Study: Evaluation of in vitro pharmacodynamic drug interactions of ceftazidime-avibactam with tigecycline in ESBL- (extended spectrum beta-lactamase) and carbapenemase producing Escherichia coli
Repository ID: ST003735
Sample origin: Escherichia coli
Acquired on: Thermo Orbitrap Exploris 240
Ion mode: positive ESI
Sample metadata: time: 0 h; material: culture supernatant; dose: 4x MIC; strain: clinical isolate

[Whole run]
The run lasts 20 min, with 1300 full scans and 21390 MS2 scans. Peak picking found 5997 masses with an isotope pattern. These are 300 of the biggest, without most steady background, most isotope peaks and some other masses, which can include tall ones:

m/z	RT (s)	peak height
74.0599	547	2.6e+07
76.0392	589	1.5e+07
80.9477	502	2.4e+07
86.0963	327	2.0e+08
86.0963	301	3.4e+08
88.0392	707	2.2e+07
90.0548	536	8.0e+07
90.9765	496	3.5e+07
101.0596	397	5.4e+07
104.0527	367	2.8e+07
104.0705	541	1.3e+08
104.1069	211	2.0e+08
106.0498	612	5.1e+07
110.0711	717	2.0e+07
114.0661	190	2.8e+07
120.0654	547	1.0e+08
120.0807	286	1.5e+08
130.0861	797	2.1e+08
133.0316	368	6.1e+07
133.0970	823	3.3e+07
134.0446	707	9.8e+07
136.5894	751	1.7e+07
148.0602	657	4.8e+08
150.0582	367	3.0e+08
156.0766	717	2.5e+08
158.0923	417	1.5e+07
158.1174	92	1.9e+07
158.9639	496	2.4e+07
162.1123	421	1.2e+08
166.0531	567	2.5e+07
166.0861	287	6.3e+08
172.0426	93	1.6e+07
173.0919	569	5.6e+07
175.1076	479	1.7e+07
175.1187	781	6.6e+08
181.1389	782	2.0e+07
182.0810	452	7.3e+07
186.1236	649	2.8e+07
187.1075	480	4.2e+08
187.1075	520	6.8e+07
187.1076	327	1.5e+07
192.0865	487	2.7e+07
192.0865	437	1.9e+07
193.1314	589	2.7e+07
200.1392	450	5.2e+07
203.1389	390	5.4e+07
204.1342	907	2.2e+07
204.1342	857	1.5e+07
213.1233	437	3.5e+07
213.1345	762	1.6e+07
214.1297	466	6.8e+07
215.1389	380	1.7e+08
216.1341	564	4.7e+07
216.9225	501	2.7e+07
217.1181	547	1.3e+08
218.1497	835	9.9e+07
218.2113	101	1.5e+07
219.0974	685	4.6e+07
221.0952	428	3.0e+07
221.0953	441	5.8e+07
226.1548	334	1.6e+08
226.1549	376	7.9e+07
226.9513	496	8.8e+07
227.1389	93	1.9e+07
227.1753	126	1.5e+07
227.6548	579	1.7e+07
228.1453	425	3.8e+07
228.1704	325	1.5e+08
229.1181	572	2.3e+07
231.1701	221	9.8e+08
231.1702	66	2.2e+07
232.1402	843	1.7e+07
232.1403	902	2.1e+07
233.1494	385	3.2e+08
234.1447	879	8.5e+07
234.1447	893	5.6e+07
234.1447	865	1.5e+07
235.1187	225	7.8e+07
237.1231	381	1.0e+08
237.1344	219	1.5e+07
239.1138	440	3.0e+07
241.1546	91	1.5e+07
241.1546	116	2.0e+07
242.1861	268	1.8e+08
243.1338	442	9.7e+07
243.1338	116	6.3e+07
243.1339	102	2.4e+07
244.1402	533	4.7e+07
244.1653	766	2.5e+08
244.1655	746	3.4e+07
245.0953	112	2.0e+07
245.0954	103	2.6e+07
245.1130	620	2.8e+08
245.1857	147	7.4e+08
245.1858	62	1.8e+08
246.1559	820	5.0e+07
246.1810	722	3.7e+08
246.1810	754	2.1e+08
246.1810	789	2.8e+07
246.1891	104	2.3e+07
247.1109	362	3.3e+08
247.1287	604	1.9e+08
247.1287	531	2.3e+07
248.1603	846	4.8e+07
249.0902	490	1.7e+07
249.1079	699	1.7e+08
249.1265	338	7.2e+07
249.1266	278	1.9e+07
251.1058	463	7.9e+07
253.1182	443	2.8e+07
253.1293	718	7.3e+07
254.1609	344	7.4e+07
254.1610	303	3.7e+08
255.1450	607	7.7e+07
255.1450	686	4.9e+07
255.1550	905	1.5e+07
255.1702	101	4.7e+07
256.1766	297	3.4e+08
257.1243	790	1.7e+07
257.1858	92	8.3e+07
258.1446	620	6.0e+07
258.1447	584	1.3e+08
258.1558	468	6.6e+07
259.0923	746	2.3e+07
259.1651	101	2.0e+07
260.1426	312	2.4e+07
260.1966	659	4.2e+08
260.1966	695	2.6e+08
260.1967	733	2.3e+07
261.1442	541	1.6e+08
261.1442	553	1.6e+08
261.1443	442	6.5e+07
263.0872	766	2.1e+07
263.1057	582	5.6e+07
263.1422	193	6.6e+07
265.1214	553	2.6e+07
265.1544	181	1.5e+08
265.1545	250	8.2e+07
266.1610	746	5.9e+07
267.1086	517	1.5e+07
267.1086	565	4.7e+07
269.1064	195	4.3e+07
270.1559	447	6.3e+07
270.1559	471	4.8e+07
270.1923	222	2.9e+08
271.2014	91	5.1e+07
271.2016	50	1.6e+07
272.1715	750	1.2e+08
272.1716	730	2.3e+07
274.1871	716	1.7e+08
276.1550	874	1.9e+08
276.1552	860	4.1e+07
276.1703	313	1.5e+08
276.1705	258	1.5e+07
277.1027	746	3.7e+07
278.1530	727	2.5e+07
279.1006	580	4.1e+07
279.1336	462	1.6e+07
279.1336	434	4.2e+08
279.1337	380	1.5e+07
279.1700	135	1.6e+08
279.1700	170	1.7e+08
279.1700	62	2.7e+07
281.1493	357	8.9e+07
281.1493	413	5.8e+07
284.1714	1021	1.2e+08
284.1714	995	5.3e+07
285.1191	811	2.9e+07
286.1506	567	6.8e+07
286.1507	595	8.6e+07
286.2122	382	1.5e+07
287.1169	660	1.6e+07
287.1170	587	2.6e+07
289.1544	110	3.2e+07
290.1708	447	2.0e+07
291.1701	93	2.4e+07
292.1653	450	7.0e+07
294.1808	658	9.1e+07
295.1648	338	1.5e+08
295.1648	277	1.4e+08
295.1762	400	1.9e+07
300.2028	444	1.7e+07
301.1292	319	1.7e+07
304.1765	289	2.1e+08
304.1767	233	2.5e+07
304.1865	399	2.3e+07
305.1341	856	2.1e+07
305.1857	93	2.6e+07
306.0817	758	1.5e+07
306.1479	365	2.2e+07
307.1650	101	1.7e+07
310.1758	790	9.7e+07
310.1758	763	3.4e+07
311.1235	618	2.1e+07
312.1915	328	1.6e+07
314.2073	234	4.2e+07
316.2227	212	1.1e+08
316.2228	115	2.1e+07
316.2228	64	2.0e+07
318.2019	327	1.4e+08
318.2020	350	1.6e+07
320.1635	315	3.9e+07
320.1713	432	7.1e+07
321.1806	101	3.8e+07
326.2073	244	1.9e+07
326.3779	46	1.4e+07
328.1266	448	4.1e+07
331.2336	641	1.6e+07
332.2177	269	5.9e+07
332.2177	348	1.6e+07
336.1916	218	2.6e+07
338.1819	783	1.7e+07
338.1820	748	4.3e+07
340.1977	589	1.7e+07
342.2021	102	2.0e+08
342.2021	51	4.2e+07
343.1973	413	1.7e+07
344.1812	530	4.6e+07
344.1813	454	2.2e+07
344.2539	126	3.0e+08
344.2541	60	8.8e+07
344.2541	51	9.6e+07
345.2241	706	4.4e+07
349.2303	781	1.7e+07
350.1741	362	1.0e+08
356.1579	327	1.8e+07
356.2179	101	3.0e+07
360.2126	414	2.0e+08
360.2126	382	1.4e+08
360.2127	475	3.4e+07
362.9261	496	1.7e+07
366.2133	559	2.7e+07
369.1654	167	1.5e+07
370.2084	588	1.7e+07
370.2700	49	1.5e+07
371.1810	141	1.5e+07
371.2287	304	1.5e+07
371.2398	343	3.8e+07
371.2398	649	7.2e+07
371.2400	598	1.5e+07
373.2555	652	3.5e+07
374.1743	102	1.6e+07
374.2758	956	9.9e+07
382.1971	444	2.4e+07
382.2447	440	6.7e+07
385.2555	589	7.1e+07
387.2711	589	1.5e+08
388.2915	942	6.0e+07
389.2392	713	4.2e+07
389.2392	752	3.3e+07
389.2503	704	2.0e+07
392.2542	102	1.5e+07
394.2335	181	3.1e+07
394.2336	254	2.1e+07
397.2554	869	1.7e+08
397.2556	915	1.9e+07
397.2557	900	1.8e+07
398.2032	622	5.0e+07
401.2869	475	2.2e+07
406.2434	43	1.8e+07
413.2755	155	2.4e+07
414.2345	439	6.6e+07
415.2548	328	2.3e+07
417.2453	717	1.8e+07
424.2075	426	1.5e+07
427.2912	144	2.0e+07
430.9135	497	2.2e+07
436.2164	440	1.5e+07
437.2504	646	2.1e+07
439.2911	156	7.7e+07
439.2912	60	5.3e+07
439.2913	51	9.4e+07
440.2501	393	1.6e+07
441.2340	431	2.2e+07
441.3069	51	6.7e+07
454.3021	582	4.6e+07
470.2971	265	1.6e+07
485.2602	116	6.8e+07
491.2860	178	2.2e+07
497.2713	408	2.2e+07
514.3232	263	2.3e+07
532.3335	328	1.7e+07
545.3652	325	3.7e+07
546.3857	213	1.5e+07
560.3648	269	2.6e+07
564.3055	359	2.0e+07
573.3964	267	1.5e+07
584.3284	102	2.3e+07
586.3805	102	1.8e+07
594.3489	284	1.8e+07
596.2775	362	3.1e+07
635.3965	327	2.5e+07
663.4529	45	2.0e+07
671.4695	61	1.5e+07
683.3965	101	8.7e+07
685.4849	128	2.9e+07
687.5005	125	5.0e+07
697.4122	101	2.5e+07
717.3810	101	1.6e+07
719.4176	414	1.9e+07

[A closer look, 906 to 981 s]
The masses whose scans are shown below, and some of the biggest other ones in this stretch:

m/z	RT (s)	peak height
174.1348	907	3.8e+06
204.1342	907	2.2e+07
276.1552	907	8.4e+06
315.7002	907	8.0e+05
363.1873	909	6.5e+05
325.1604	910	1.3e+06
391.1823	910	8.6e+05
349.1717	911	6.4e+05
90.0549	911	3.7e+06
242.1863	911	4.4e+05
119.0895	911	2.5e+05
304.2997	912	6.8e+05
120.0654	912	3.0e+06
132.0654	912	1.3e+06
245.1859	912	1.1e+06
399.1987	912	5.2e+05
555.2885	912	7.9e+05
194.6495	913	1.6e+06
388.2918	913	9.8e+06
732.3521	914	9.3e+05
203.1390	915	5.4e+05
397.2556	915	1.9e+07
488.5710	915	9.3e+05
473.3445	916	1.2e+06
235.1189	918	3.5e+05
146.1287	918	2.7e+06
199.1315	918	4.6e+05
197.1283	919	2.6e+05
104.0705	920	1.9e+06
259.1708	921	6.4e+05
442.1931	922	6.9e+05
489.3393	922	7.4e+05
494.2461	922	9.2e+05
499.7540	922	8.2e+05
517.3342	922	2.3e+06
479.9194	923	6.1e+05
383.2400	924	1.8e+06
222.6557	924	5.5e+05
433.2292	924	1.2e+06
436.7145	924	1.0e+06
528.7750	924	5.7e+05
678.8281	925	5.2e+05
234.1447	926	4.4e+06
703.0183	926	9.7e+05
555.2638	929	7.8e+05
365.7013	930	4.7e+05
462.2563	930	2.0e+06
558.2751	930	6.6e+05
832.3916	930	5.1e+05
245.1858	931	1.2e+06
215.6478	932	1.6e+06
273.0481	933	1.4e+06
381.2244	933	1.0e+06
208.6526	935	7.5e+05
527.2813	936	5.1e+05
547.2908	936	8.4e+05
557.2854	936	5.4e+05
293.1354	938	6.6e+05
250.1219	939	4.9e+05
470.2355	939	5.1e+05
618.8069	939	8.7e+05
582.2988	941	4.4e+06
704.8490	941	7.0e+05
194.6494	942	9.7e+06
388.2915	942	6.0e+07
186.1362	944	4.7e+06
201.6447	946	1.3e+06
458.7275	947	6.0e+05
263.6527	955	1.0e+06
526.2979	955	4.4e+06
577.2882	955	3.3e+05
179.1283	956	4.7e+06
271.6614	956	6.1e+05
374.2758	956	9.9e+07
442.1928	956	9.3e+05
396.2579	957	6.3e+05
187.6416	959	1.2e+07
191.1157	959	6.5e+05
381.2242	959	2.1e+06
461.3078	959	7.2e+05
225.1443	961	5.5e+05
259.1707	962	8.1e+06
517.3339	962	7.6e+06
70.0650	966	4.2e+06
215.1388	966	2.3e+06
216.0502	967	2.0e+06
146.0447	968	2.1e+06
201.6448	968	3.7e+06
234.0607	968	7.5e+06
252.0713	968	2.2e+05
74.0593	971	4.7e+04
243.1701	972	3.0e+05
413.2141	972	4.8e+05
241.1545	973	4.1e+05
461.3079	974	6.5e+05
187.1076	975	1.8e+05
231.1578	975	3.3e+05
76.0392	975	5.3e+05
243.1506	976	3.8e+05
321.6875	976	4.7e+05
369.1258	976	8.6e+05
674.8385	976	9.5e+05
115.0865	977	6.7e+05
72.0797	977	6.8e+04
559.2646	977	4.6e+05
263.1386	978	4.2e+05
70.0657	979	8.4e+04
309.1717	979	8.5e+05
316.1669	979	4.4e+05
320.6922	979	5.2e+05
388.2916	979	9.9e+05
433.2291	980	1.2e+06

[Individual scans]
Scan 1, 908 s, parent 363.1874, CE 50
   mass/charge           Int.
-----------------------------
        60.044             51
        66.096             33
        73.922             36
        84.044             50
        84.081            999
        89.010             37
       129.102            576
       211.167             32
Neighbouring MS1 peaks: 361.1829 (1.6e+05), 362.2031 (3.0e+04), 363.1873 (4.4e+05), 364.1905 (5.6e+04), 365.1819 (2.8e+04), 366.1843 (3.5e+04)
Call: C14H27N4O7+; most likely C14H26N4O7 as [M+H]+. No structure assigned. Confidence 0.96.
Assigned peaks:
- 129.102: C6H13N2O+
- 84.081: C5H10N+
- 84.044: C4H6NO+
- 60.044: C2H6NO+

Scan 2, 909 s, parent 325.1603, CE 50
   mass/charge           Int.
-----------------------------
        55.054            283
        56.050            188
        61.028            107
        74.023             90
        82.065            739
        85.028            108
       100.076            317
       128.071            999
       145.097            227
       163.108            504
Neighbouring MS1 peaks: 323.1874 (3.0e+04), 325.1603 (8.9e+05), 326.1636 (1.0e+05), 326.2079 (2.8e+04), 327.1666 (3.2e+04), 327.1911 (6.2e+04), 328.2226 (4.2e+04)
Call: C12H25N2O8+; most likely C12H24N2O8 as [M+H]+. No structure assigned. Confidence 0.99.
Chance of each structure for C12H24N2O8 [M+H]+:
- 0.45 5-(beta-galactosyloxy)-lysine, NCC(CCC(N)C(=O)O)OC1OC(CO)C(O)C(O)C1O
- 0.55 not listed
Assigned peaks:
- 163.108: C6H15N2O3+
- 145.097: C6H13N2O2+
- 128.071: C6H10NO2+
- 100.076: C5H10NO+
- 85.028: C4H5O2+
- 82.065: C5H8N+
- 74.023: C2H4NO2+
- 61.028: C2H5O2+
- 56.050: C3H6N+
- 55.054: C4H7+

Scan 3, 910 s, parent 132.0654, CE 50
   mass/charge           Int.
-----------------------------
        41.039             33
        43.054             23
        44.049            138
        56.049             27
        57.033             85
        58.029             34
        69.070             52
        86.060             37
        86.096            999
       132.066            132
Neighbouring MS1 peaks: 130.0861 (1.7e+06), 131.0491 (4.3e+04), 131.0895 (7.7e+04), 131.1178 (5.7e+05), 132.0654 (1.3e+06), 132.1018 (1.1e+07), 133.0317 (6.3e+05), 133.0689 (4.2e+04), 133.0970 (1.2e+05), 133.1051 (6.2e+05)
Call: The ion is C5H10NO3+. Some main peaks are unassigned, so the spectrum may be mixed. The spectrum may be mixed.

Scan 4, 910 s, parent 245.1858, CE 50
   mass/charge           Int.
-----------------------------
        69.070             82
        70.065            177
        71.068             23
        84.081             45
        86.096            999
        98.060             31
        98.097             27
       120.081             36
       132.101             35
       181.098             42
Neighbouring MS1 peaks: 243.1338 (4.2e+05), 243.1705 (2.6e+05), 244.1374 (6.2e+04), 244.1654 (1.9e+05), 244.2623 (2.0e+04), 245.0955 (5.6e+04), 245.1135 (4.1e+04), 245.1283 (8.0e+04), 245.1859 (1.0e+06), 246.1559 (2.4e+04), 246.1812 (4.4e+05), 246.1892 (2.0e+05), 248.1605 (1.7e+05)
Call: [M+H]+ of C12H24N2O3; a weak lead is H-Leu-Ile-OH, CCC(C)C(NC(=O)C(N)CC(C)C)C(=O)O or something close to it. Confidence 0.57. Class: Carboxylic acids and derivatives.
Assigned peaks:
- 86.096: C5H12N+
- 84.081: C5H10N+
- 70.065: C4H8N+
- 69.070: C5H9+

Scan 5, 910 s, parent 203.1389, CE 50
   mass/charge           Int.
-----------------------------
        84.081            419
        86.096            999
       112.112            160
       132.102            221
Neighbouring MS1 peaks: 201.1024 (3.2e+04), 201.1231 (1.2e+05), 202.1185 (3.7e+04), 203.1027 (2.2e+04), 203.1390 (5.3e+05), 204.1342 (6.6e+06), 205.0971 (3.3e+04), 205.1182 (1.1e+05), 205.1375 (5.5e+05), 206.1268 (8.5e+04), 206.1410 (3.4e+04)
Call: C9H19N2O3+; most likely C9H18N2O3 as [M+H]+. No structure assigned. Confidence 0.77. Class: Carboxylic acids and derivatives.
Assigned peaks:
- 132.102: C6H14NO2+ (C3H5NO lost)
- 112.112: C7H14N+ (C2H5NO3 lost)
- 86.096: C5H12N+
- 84.081: C5H10N+

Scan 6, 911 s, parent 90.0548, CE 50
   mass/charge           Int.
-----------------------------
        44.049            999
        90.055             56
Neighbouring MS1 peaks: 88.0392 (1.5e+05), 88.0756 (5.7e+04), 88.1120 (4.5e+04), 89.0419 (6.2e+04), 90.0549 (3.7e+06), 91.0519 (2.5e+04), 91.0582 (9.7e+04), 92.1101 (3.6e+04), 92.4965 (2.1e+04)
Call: Tentatively Alanine, CC(N)C(=O)O (C3H7NO2, [M+H]+). Confidence 0.51. Class: Carboxylic acids and derivatives.
Chance of each structure for C3H7NO2 [M+H]+:
- 0.51 Alanine, CC(N)C(=O)O
- 0.13 Sarcosine, CNCC(=O)O
- 0.36 not listed
Assigned peaks:
- 90.055: C3H8NO2+ (precursor)
- 44.049: C2H6N+ (CH2O2 lost)

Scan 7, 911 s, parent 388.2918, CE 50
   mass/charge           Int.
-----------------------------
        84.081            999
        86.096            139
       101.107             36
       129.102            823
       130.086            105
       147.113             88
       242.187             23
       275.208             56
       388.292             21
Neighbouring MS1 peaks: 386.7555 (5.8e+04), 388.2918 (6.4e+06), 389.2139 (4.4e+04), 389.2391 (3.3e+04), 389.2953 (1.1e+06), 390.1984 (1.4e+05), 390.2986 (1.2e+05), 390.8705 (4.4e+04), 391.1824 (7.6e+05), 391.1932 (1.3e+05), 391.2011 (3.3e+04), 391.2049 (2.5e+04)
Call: C18H38N5O4+; most likely C18H37N5O4 as [M+H]+. No structure assigned. Confidence 0.99.
Chance of each structure for C18H37N5O4 [M+H]+:
- 0.13 lysylleucyllysine, CC(C)CC(NC(=O)C(N)CCCCN)C(=O)NC(CCCCN)C(=O)O
- 0.04 leucyllysyllysine, CC(C)CC(N)C(=O)NC(CCCCN)C(=O)NC(CCCCN)C(=O)O
- 0.04 lysylisoleucyllysine, CCC(C)C(NC(=O)C(N)CCCCN)C(=O)NC(CCCCN)C(=O)O
- 0.79 not listed
Assigned peaks:
- 388.292: C18H38N5O4+ (precursor)
- 275.208: C12H27N4O3+
- 147.113: C6H15N2O2+
- 130.086: C6H12NO2+
- 129.102: C6H13N2O+
- 86.096: C5H12N+
- 84.081: C5H10N+

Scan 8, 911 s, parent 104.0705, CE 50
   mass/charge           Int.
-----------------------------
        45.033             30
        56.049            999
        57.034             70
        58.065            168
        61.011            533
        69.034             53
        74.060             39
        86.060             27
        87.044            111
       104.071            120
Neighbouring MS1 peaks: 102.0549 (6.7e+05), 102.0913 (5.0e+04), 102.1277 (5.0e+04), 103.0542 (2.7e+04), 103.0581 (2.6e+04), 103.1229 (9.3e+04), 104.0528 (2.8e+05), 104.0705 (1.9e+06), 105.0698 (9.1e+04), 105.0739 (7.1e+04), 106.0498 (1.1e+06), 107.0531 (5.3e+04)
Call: C4H10NO2+; most likely C4H9NO2 as [M+H]+. No structure assigned. Confidence 0.86.
Chance of each structure for C4H9NO2 [M+H]+:
- 0.11 (3-aminooxetan-3-yl)methanol, NC1(CO)COC1
- 0.89 not listed
Assigned peaks:
- 104.071: C4H10NO2+ (precursor)
- 87.044: C4H7O2+ (NH3 lost)
- 69.034: C4H5O+ (H2O + NH3 lost)
- 58.065: C3H8N+ (CH2O2 lost)
- 57.034: C3H5O+ (CH5NO lost)
- 56.049: C3H6N+ (CH4O2 lost)

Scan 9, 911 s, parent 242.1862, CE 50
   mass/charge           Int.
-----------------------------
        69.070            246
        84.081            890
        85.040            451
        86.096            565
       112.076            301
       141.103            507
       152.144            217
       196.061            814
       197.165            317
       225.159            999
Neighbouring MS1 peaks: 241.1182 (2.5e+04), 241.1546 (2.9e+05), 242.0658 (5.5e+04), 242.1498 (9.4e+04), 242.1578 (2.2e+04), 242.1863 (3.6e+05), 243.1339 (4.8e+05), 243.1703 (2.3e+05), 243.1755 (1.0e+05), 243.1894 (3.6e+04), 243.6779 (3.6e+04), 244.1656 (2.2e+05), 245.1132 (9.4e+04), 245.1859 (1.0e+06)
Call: C12H24N3O2+; most likely C12H23N3O2 as [M+H]+. No structure assigned. Confidence 0.73.
Chance of each structure for C12H23N3O2 [M+H]+:
- 0.34 3-(4-aminobutyl)-6-(2-methylpropyl)piperazine-2,5-dione, CC(C)CC1NC(=O)C(CCCCN)NC1=O
- 0.12 3-(4-aminobutyl)-6-[(2S)-butan-2-yl]piperazine-2,5-dione, CCC(C)C1NC(=O)C(CCCCN)NC1=O (in silico)
- 0.54 not listed
Assigned peaks:
- 225.159: C12H21N2O2+ (NH3 lost)
- 197.165: C11H21N2O+ (CH3NO lost)
- 152.144: C10H18N+ (C2H6N2O2 lost)
- 141.103: C7H13N2O+
- 112.076: C6H10NO+
- 86.096: C5H12N+
- 85.040: C3H5N2O+
- 84.081: C5H10N+
- 69.070: C5H9+

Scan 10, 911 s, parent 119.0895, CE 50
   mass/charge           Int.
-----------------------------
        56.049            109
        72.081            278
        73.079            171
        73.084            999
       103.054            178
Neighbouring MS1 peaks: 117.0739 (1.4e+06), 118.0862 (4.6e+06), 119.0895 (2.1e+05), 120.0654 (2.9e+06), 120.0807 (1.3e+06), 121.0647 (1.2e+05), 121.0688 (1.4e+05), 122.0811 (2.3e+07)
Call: Neutral losses: CH2O2 to 73.084.

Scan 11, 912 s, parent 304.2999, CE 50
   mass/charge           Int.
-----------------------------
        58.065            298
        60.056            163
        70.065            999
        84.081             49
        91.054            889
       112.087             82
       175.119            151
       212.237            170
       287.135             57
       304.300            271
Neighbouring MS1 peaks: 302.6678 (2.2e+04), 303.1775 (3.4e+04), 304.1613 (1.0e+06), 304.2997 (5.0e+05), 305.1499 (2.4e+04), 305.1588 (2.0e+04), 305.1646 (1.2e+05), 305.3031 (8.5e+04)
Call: Best ion formula, uncertain: C21H38N+. The call may need more than this one scan. Confidence 0.68. The spectrum may be mixed.
Chance of each structure for C21H38N [M]+:
- 0.47 Benzododecinium, CCCCCCCCCCCC[N+](C)(C)Cc1ccccc1
- 0.53 not listed
Assigned peaks:
- 304.300: C21H38N+ (precursor)
- 212.237: C14H30N+ (C7H8 lost)
- 91.054: C7H7+
- 84.081: C5H10N+
- 70.065: C4H8N+
- 58.065: C3H8N+

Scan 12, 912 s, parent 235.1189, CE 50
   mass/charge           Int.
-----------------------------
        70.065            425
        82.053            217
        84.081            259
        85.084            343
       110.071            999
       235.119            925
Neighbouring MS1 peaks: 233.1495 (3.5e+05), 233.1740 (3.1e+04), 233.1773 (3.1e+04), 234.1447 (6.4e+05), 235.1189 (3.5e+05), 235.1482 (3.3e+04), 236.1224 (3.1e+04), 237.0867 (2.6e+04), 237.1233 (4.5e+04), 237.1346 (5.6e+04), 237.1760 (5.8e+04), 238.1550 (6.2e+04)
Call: [M+H]+ of C11H14N4O2, probably Cyclo(his-pro), O=C1C(Cc2cnc[nH]2)N=C(O)C2CCCN12. Confidence 0.88.
Chance of each structure for C11H14N4O2 [M+H]+:
- 0.88 Cyclo(his-pro), O=C1C(Cc2cnc[nH]2)N=C(O)C2CCCN12
- 0.12 not listed
Assigned peaks:
- 235.119: C11H15N4O2+ (precursor)
- 110.071: C5H8N3+ histidine immonium
- 84.081: C5H10N+
- 70.065: C4H8N+ pyrrolinium (proline/pyrrolidine immonium)

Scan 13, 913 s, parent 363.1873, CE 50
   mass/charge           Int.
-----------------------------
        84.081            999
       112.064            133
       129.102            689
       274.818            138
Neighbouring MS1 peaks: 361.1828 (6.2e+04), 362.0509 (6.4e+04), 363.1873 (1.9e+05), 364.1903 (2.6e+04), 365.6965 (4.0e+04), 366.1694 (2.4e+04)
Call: C14H27N4O7+; most likely C14H26N4O7 as [M+H]+. No structure assigned. A better scan would help confirm this. Confidence 0.89.
Assigned peaks:
- 129.102: C6H13N2O+
- 84.081: C5H10N+

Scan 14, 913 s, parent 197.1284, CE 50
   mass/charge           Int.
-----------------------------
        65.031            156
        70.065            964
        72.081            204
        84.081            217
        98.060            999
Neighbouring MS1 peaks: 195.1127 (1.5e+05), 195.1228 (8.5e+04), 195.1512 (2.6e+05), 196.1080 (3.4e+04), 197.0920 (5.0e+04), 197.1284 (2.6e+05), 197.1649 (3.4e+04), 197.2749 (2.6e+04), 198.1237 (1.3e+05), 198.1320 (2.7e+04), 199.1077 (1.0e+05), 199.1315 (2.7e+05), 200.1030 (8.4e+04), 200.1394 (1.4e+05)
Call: C10H17N2O2+; most likely C10H16N2O2 as [M+H]+. No structure assigned. Confidence 0.73.
Chance of each structure for C10H16N2O2 [M+H]+:
- 0.15 Akodionine, CC(C)C1NC(=O)N2C(=O)CCCC12
- 0.85 not listed
Assigned peaks:
- 98.060: C5H8NO+ (C5H9NO lost)
- 84.081: C5H10N+
- 72.081: C4H10N+
- 70.065: C4H8N+

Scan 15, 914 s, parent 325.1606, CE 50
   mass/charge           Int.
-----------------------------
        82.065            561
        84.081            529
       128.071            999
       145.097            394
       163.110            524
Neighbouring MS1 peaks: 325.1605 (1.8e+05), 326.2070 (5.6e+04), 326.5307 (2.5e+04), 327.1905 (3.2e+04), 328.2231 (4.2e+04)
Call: C12H25N2O8+; most likely C12H24N2O8 as [M+H]+. No structure assigned. Confidence 0.82. Class: Fatty Acyls.
Chance of each structure for C12H24N2O8 [M+H]+:
- 0.47 5-(beta-galactosyloxy)-lysine, NCC(CCC(N)C(=O)O)OC1OC(CO)C(O)C(O)C1O
- 0.05 NCC(O)CCC(NC1OC(CO)C(O)C(O)C1O)C(=O)O
- 0.05 NCC(O)CCC(N)C(=O)OC1OC(CO)C(O)C(O)C1O
- 0.43 not listed
Assigned peaks:
- 145.097: C6H13N2O2+
- 128.071: C6H10NO2+
- 84.081: C5H10N+
- 82.065: C5H8N+

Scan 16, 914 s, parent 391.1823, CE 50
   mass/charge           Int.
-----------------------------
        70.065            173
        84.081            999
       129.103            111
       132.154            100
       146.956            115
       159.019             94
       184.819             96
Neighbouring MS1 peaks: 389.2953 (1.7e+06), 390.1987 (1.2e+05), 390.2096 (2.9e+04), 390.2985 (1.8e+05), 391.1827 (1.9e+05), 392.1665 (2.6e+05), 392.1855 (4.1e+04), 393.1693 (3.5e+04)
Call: C15H27N4O8+; most likely C15H26N4O8 as [M+H]+. No structure assigned. Confidence 0.96.
Chance of each structure for C15H26N4O8 [M+H]+:
- 0.14 Lys-Asp-Glu, NCCCCC(N)C(=O)NC(CC(=O)O)C(=O)NC(CCC(=O)O)C(=O)O
- 0.06 Lys-Glu-Asp, NCCCCC(N)C(=O)NC(CCC(=O)O)C(=O)NC(CC(=O)O)C(=O)O
- 0.80 not listed
Assigned peaks:
- 129.103: C6H13N2O+
- 84.081: C5H10N+
- 70.065: C4H8N+

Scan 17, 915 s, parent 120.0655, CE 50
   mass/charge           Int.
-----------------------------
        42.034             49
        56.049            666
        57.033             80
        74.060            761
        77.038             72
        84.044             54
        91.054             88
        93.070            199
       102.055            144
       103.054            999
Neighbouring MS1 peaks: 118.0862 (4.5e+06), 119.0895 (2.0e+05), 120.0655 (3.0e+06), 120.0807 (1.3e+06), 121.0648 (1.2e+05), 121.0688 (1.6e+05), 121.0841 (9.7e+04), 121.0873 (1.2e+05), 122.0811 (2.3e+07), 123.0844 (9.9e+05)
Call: The ion is C4H10NO3+. Confidence 1.00. Class: Carboxylic acids and derivatives.
Assigned peaks:
- 102.055: C4H8NO2+ (H2O lost)
- 84.044: C4H6NO+ (2 H2O lost)
- 74.060: C3H8NO+ (CH2O2 lost)
- 57.033: C3H5O+ (CH5NO2 lost)
- 56.049: C3H6N+ (CH2O2 + H2O lost)
- 42.034: C2H4N+ (C2H6O3 lost)

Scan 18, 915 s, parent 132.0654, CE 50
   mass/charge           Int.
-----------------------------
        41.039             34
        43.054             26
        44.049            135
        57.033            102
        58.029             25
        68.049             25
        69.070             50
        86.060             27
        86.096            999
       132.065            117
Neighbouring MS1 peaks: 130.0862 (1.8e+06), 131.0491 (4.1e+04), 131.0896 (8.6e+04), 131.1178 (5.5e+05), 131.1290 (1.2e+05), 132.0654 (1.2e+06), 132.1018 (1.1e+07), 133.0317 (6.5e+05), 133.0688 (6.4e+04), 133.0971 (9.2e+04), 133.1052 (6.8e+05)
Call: The ion is C5H10NO3+. Some main peaks are unassigned, so the spectrum may be mixed. The spectrum may be mixed.

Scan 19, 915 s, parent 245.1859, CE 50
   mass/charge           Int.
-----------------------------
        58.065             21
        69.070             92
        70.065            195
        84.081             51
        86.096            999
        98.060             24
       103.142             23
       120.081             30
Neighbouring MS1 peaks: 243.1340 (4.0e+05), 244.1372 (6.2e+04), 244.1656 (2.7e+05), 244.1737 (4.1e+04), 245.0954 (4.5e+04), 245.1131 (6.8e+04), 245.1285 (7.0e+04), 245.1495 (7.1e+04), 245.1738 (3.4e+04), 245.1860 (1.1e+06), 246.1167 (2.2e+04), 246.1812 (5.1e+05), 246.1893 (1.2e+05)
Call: [M+H]+ of C12H24N2O3; a weak lead is H-Leu-Ile-OH, CCC(C)C(NC(=O)C(N)CC(C)C)C(=O)O or something close to it. Confidence 0.57. Class: Carboxylic acids and derivatives.
Assigned peaks:
- 86.096: C5H12N+
- 84.081: C5H10N+
- 70.065: C4H8N+
- 69.070: C5H9+

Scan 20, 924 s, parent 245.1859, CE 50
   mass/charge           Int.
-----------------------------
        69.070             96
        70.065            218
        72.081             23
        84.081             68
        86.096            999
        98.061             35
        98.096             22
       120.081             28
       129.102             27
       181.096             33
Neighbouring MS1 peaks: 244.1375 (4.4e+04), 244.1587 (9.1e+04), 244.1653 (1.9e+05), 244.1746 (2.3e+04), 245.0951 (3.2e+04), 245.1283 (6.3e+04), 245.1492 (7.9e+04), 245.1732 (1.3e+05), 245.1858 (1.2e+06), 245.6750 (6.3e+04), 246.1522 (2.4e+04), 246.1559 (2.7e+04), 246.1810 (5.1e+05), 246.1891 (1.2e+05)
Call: Tentative: H-Leu-Ile-OH (C12H24N2O3, [M+H]+), CCC(C)C(NC(=O)C(N)CC(C)C)C(=O)O, or a close isomer. Class: Organic acids and derivatives > Carboxylic acids and derivatives.
Assigned peaks:
- 129.102: C6H13N2O+
- 120.081: C8H10N+
- 86.096: C5H12N+
- 84.081: C5H10N+
- 72.081: C4H10N+
- 70.065: C4H8N+
- 69.070: C5H9+

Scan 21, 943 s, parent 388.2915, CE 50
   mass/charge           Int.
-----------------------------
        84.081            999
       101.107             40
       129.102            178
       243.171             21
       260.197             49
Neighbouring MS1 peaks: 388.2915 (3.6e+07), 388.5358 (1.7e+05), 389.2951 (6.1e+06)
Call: The ion is C18H38N5O4+. Confidence 1.00.
Assigned peaks:
- 260.197: C12H26N3O3+
- 129.102: C6H13N2O+
- 84.081: C5H10N+

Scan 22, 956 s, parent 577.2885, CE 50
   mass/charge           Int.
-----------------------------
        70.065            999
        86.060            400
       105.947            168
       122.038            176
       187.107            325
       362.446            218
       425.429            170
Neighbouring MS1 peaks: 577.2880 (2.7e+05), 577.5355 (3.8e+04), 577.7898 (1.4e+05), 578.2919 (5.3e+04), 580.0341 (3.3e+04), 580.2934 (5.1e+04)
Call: Low-mass fragments fit 86.060 C4H8NO+, 70.065 C4H8N+.

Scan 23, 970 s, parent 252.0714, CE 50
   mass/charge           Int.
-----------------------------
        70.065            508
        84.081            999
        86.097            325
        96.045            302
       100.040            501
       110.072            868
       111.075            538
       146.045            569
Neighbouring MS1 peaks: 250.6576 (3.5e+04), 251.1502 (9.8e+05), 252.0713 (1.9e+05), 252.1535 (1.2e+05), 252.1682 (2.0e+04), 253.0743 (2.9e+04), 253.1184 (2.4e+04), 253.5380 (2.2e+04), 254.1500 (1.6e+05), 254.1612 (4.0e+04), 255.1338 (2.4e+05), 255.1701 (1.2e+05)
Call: Best ion formula, uncertain: C8H14NO8+. Another ion of the same compound would help confirm this. Confidence 0.81.
Assigned peaks:
- 146.045: C5H8NO4+
- 100.040: C4H6NO2+
- 96.045: C5H6NO+
- 86.097: C5H12N+
- 84.081: C5H10N+
- 70.065: C4H8N+

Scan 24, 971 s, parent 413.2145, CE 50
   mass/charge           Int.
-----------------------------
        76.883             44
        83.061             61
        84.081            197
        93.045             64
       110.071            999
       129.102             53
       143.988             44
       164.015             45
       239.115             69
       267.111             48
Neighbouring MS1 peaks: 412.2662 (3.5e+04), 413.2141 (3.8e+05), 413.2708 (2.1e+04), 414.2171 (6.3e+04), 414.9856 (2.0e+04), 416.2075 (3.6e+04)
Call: [M+H]+ of C17H28N6O6; a weak lead is NCCCCC(NC(=O)C(N)Cc1cnc[nH]1)C(=O)NC(CCC(=O)O)C(=O)O or something close to it. Confidence 0.58. Class: Polypeptides.
Assigned peaks:
- 239.115: C10H15N4O3+
- 129.102: C6H13N2O+
- 110.071: C5H8N3+
- 93.045: C5H5N2+
- 84.081: C5H10N+
- 83.061: C4H7N2+

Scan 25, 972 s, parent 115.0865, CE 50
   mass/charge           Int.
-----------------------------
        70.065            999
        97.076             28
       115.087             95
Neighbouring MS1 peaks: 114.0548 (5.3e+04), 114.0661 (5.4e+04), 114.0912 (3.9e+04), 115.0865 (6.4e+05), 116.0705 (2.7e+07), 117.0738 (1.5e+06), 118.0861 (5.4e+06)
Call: The ion is C5H11N2O+. Confidence 1.00.
Chance of each structure:
- 0.27 3-aminopiperidin-2-one, NC1CCCNC1=O as [M+H]+
- 0.27 Ornithine, NCCCC(N)C(=O)O as [M+H-H2O]+
- 0.07 prolinamide, NC(=O)C1CCCN1 as [M+H]+
- 0.39 not listed
Assigned peaks:
- 115.087: C5H11N2O+ (precursor)
- 70.065: C4H8N+ (CH3NO lost)

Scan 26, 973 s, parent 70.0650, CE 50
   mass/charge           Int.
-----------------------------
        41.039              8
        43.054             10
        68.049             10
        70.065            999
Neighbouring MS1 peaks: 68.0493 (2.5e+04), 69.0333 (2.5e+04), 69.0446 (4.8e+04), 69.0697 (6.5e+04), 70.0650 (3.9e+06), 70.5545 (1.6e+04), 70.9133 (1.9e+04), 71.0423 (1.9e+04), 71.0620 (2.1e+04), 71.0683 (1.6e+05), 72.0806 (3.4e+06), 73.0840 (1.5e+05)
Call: The ion is C4H8N+. Confidence 0.99.
Assigned peaks:
- 70.065: C4H8N+ (precursor)
- 43.054: C3H7+ (HCN lost)
- 41.039: C3H5+ (CH3N lost)

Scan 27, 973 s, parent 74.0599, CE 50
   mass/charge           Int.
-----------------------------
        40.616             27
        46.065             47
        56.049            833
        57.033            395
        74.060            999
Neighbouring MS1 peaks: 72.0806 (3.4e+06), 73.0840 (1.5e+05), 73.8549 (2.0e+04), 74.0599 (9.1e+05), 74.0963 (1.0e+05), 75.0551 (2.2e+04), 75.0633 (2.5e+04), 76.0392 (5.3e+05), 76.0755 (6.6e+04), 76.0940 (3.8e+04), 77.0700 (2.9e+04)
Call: C3H8NO+; most likely C3H7NO as [M+H]+. No structure assigned. Confidence 0.89.
Chance of each structure for C3H7NO [M+H]+:
- 0.39 Aminoacetone, CC(=O)CN
- 0.09 Propanamide, CCC(N)=O
- 0.03 2-aminoprop-2-en-1-ol, C=C(N)CO
- 0.49 not listed
Assigned peaks:
- 74.060: C3H8NO+ (precursor)
- 57.033: C3H5O+ (NH3 lost)
- 56.049: C3H6N+ (H2O lost)
- 46.065: C2H8N+ (CO lost)

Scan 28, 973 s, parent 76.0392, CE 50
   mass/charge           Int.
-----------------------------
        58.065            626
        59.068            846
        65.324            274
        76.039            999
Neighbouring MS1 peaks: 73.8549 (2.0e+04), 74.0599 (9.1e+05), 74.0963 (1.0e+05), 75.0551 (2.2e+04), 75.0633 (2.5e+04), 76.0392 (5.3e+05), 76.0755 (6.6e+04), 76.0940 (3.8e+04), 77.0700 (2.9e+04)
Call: Best ion formula, uncertain: C2H6NO2+.

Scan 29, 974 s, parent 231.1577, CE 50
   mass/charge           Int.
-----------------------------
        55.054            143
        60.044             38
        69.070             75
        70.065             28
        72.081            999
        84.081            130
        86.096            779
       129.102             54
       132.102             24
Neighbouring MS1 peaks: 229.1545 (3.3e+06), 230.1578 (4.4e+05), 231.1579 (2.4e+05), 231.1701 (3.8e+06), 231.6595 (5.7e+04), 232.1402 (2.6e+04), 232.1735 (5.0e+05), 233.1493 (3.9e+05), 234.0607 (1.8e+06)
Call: Low-mass fragments fit 86.096 C5H12N+, 84.081 C5H10N+, 72.081 C4H10N+, 69.070 C5H9+, 55.054 C4H7+. The spectrum may be mixed.

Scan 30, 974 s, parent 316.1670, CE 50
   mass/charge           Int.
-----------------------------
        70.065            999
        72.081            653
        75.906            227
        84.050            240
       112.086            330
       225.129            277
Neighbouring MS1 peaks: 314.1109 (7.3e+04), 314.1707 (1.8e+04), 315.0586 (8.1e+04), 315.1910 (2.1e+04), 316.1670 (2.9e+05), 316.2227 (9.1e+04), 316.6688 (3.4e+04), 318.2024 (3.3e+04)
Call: Low-mass fragments fit 112.086 C5H10N3+, 72.081 C4H10N+, 70.065 C4H8N+.

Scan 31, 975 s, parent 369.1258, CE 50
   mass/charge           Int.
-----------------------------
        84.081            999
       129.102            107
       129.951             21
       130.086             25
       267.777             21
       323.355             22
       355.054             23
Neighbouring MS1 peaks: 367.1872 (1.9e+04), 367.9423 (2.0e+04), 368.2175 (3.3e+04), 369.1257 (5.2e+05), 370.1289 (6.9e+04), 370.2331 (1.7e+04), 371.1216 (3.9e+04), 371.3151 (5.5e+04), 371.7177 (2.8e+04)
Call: C12H25N4O5S2+; most likely C12H24N4O5S2 as [M+H]+. No structure assigned. Confidence 0.82.
Chance of each structure for C12H24N4O5S2 [M+H]+:
- 0.23 NCCCCC(N)C(=O)NC(CSSCC(N)C(=O)O)C(=O)O (in silico)
- 0.77 not listed
Assigned peaks:
- 129.102: C6H13N2O+
- 84.081: C5H10N+

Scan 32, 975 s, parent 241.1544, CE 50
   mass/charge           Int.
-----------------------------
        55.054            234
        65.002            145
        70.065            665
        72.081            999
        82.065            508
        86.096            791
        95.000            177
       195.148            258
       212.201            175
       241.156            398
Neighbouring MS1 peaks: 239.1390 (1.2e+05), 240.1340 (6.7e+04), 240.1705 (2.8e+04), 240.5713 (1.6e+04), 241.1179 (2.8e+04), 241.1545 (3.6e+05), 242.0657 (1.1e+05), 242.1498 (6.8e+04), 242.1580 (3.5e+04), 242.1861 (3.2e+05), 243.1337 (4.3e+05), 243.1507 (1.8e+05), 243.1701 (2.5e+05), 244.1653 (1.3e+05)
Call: The ion is C12H21N2O3+. Confidence 1.00. Class: Carboxylic acids and derivatives.
Assigned peaks:
- 241.156: C12H21N2O3+ (precursor)
- 195.148: C11H19N2O+ (CH2O2 lost)
- 95.000: C4HNO2+•
- 86.096: C5H12N+
- 82.065: C5H8N+
- 72.081: C4H10N+
- 70.065: C4H8N+
- 65.002: C4HO+
- 55.054: C4H7+

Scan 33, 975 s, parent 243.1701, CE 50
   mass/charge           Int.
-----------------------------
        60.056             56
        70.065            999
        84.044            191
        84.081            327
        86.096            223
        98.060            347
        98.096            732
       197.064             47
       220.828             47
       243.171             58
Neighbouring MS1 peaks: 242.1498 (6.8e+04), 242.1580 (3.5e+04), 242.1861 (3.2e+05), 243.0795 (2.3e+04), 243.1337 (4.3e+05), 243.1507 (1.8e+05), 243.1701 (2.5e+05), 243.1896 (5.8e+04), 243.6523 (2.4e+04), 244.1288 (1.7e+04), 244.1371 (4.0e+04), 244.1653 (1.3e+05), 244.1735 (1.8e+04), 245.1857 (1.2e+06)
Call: The ion is C12H23N2O3+. Confidence 0.96.
Assigned peaks:
- 243.171: C12H23N2O3+ (precursor)
- 98.096: C6H12N+
- 98.060: C5H8NO+
- 86.096: C5H12N+
- 84.081: C5H10N+
- 84.044: C4H6NO+
- 70.065: C4H8N+

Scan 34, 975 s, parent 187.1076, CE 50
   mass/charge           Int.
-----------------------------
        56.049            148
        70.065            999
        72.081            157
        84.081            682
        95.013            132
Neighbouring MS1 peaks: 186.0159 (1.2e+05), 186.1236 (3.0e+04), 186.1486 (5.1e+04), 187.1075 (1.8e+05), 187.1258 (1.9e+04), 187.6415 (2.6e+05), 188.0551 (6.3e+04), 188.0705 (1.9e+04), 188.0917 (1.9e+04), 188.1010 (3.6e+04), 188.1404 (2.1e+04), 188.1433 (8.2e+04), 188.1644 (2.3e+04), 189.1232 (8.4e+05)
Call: The ion is C8H15N2O3+. Confidence 1.00.
Assigned peaks:
- 95.013: C5H3O2+
- 84.081: C5H10N+
- 72.081: C4H10N+
- 70.065: C4H8N+
- 56.049: C3H6N+

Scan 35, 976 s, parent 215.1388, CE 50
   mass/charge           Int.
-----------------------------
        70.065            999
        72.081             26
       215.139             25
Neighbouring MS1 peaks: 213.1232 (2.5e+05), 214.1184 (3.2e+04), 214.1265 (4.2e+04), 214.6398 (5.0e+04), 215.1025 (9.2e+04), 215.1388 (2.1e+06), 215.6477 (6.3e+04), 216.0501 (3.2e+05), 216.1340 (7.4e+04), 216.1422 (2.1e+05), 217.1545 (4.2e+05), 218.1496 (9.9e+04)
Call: Likely H-Pro-Val-OH, CC(C)C(NC(=O)C1CCCN1)C(=O)O or a close isomer (C10H18N2O3, [M+H]+). Confidence 0.78. Class: Carboxylic acids and derivatives.
Assigned peaks:
- 215.139: C10H19N2O3+ (precursor)
- 70.065: C4H8N+

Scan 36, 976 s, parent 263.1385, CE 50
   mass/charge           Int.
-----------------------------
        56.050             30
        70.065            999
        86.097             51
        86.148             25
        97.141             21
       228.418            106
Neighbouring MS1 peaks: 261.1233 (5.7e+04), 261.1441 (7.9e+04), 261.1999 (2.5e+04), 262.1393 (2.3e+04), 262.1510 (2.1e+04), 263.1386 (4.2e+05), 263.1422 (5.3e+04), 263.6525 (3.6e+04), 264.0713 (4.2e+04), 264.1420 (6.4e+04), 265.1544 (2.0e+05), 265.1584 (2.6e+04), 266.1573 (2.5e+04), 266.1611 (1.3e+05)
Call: Best ion formula, uncertain: C14H19N2O3+. Confidence 0.80.
Assigned peaks:
- 86.097: C5H12N+
- 70.065: C4H8N+

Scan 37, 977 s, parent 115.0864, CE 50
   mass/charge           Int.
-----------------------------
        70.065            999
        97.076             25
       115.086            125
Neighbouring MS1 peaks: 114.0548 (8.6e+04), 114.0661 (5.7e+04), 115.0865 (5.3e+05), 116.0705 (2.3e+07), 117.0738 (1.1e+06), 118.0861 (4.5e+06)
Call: The ion is C5H11N2O+. Confidence 1.00. Class: Carboxylic acids and derivatives.
Chance of each structure:
- 0.27 3-aminopiperidin-2-one, NC1CCCNC1=O as [M+H]+
- 0.27 Ornithine, NCCCC(N)C(=O)O as [M+H-H2O]+
- 0.07 prolinamide, NC(=O)C1CCCN1 as [M+H]+
- 0.39 not listed
Assigned peaks:
- 115.086: C5H11N2O+ (precursor)
- 70.065: C4H8N+ (CH3NO lost)

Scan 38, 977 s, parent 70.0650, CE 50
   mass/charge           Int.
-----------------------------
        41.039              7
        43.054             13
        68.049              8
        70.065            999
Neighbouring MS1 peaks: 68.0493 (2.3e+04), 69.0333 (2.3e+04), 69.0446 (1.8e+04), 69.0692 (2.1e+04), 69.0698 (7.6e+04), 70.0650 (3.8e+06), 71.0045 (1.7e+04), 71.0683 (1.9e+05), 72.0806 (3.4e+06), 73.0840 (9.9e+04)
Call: The ion is C4H8N+. Confidence 0.99.
Assigned peaks:
- 70.065: C4H8N+ (precursor)
- 43.054: C3H7+ (HCN lost)
- 41.039: C3H5+ (CH3N lost)

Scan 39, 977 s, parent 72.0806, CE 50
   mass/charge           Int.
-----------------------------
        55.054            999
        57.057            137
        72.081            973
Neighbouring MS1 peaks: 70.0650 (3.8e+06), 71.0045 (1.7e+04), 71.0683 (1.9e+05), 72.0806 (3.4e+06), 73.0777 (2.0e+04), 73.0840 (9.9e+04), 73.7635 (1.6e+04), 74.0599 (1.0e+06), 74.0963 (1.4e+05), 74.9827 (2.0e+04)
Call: The ion is C4H10N+. Possibly formed in the source. Confidence 1.00.
Assigned peaks:
- 72.081: C4H10N+ (precursor)
- 55.054: C4H7+ (NH3 lost)

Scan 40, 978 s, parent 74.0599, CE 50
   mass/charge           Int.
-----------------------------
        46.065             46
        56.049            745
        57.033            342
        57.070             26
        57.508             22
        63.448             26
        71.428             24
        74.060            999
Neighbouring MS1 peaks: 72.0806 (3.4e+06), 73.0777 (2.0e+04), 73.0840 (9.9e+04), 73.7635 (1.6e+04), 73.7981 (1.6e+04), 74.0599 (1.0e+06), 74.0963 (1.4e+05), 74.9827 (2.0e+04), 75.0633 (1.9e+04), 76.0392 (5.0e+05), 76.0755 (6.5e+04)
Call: C3H8NO+; most likely C3H7NO as [M+H]+. No structure assigned. Confidence 0.89.
Chance of each structure for C3H7NO [M+H]+:
- 0.39 Aminoacetone, CC(=O)CN
- 0.09 Propanamide, CCC(N)=O
- 0.03 2-aminoprop-2-en-1-ol, C=C(N)CO
- 0.49 not listed
Assigned peaks:
- 74.060: C3H8NO+ (precursor)
- 57.033: C3H5O+ (NH3 lost)
- 56.049: C3H6N+ (H2O lost)
- 46.065: C2H8N+ (CO lost)

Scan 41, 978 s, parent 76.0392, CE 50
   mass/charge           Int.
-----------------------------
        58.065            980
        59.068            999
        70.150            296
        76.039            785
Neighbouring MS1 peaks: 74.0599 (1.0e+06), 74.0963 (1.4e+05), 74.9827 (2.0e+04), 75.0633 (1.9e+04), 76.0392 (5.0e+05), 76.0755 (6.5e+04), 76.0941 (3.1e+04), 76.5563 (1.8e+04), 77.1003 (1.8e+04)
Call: Best ion formula, uncertain: C2H6NO2+. Some main peaks are unassigned, so the spectrum may be mixed.

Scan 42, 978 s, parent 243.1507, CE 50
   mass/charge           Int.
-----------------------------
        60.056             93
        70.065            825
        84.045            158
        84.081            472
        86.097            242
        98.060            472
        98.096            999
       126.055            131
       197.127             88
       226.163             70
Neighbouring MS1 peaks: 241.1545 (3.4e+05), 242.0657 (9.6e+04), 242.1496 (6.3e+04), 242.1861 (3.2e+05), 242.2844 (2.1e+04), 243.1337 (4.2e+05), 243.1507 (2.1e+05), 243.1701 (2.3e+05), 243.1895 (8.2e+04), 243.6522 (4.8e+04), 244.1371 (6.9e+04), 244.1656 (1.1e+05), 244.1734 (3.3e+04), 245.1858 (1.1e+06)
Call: Low-mass fragments fit 98.096 C6H12N+, 98.060 C5H8NO+, 84.081 C5H10N+, 84.045 C4H6NO+, 70.065 C4H8N+. The spectrum may be mixed.

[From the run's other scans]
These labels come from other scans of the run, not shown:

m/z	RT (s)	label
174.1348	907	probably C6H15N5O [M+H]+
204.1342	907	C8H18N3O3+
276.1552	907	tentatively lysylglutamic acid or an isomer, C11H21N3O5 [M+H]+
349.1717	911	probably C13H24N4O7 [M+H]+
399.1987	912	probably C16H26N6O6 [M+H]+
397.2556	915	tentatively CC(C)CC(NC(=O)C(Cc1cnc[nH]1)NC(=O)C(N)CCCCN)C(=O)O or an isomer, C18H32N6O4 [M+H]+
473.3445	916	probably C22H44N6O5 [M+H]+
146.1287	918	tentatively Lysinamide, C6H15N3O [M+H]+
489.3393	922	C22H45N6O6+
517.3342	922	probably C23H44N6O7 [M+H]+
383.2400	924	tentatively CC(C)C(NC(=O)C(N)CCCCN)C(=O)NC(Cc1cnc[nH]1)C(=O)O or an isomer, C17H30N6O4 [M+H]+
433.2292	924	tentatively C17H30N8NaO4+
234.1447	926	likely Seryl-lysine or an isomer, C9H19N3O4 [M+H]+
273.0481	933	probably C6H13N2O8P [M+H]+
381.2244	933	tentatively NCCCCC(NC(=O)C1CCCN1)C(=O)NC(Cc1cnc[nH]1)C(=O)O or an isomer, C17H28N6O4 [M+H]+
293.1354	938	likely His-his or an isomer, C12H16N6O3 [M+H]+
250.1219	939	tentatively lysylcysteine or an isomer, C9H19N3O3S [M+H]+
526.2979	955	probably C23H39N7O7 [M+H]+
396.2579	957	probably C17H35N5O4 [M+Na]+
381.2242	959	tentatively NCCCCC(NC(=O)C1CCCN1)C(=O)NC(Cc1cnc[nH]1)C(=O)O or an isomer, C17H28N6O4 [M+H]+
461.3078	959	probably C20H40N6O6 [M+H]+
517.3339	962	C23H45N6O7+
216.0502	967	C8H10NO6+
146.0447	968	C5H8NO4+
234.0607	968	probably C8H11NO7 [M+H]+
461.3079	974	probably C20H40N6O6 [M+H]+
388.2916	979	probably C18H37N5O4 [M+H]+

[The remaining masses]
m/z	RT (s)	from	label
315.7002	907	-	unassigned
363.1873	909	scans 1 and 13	probably C14H26N4O7 [M+H]+
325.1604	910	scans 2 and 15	probably C12H24N2O8 [M+H]+
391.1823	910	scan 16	probably C15H26N4O8 [M+H]+
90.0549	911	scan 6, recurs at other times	tentatively Alanine, C3H7NO2 [M+H]+ (perhaps background, or a peak's tail)
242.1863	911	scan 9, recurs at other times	probably C12H23N3O2 [M+H]+ (perhaps background, or a peak's tail)
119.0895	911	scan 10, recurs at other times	unassigned (perhaps background, or a peak's tail)
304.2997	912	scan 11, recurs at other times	tentatively C21H38N+ (the spectrum may be mixed) (perhaps background, or a peak's tail)
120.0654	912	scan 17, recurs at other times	C4H10NO3+ (perhaps background, or a peak's tail)
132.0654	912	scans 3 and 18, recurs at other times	probably C5H10NO3+ (the spectrum may be mixed) (perhaps background, or a peak's tail)
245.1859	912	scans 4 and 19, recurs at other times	tentatively H-Leu-Ile-OH or an isomer, C12H24N2O3 [M+H]+ (perhaps background, or a peak's tail)
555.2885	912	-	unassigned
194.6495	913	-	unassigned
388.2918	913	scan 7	probably C18H37N5O4 [M+H]+
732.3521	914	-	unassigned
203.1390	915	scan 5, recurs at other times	probably C9H18N2O3 [M+H]+ (perhaps background, or a peak's tail)
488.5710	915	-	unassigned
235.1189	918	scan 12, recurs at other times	likely Cyclo(his-pro), C11H14N4O2 [M+H]+ (perhaps background, or a peak's tail)
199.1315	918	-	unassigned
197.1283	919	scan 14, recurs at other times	probably C10H16N2O2 [M+H]+ (perhaps background, or a peak's tail)
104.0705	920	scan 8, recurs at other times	probably C4H9NO2 [M+H]+ (perhaps background, or a peak's tail)
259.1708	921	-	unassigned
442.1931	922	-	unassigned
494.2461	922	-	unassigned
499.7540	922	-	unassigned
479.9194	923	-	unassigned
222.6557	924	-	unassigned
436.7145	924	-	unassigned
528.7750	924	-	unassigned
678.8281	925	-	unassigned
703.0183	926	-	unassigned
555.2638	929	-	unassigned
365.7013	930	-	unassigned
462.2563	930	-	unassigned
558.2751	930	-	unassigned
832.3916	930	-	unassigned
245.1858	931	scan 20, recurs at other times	tentatively H-Leu-Ile-OH or an isomer, C12H24N2O3 [M+H]+ (perhaps background, or a peak's tail)
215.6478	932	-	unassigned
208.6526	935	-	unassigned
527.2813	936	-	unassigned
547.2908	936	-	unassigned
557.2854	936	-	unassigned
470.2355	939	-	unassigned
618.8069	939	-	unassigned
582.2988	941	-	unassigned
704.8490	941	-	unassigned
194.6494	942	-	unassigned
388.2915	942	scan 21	C18H38N5O4+
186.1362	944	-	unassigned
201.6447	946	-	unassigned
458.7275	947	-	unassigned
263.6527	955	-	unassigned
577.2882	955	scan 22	unassigned
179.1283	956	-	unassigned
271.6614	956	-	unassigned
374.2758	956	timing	probably [M+H]+ of the molecule that gives 396.2579 (C17H35N5O4)
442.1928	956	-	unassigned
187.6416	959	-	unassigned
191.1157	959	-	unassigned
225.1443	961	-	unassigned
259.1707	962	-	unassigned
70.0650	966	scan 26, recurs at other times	C4H8N+ (perhaps background, or a peak's tail)
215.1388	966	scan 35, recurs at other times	likely H-Pro-Val-OH or an isomer, C10H18N2O3 [M+H]+ (perhaps background, or a peak's tail)
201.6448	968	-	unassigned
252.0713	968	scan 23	tentatively C8H14NO8+
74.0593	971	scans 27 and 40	probably C3H7NO [M+H]+
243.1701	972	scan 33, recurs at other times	C12H23N2O3+ (perhaps background, or a peak's tail)
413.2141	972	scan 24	tentatively NCCCCC(NC(=O)C(N)Cc1cnc[nH]1)C(=O)NC(CCC(=O)O)C(=O)O or an isomer, C17H28N6O6 [M+H]+
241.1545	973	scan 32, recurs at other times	C12H21N2O3+ (perhaps background, or a peak's tail)
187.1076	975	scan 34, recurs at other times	C8H15N2O3+ (perhaps background, or a peak's tail)
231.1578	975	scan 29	unassigned
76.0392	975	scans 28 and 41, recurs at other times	tentatively C2H6NO2+ (perhaps background, or a peak's tail)
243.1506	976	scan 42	unassigned
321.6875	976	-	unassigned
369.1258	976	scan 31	probably C12H24N4O5S2 [M+H]+
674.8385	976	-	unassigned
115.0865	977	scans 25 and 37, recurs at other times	C5H11N2O+ (perhaps background, or a peak's tail)
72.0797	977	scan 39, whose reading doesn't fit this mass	unassigned
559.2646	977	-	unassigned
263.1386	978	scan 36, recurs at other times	tentatively C14H19N2O3+ (perhaps background, or a peak's tail)
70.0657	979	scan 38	C4H8N+
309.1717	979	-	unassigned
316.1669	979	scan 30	unassigned
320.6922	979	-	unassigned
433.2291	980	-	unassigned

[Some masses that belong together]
- At 957 s, 2 masses probably come from one molecule, C17H35N5O4: 396.2579 [M+Na]+ and 374.2758 [M+H]+.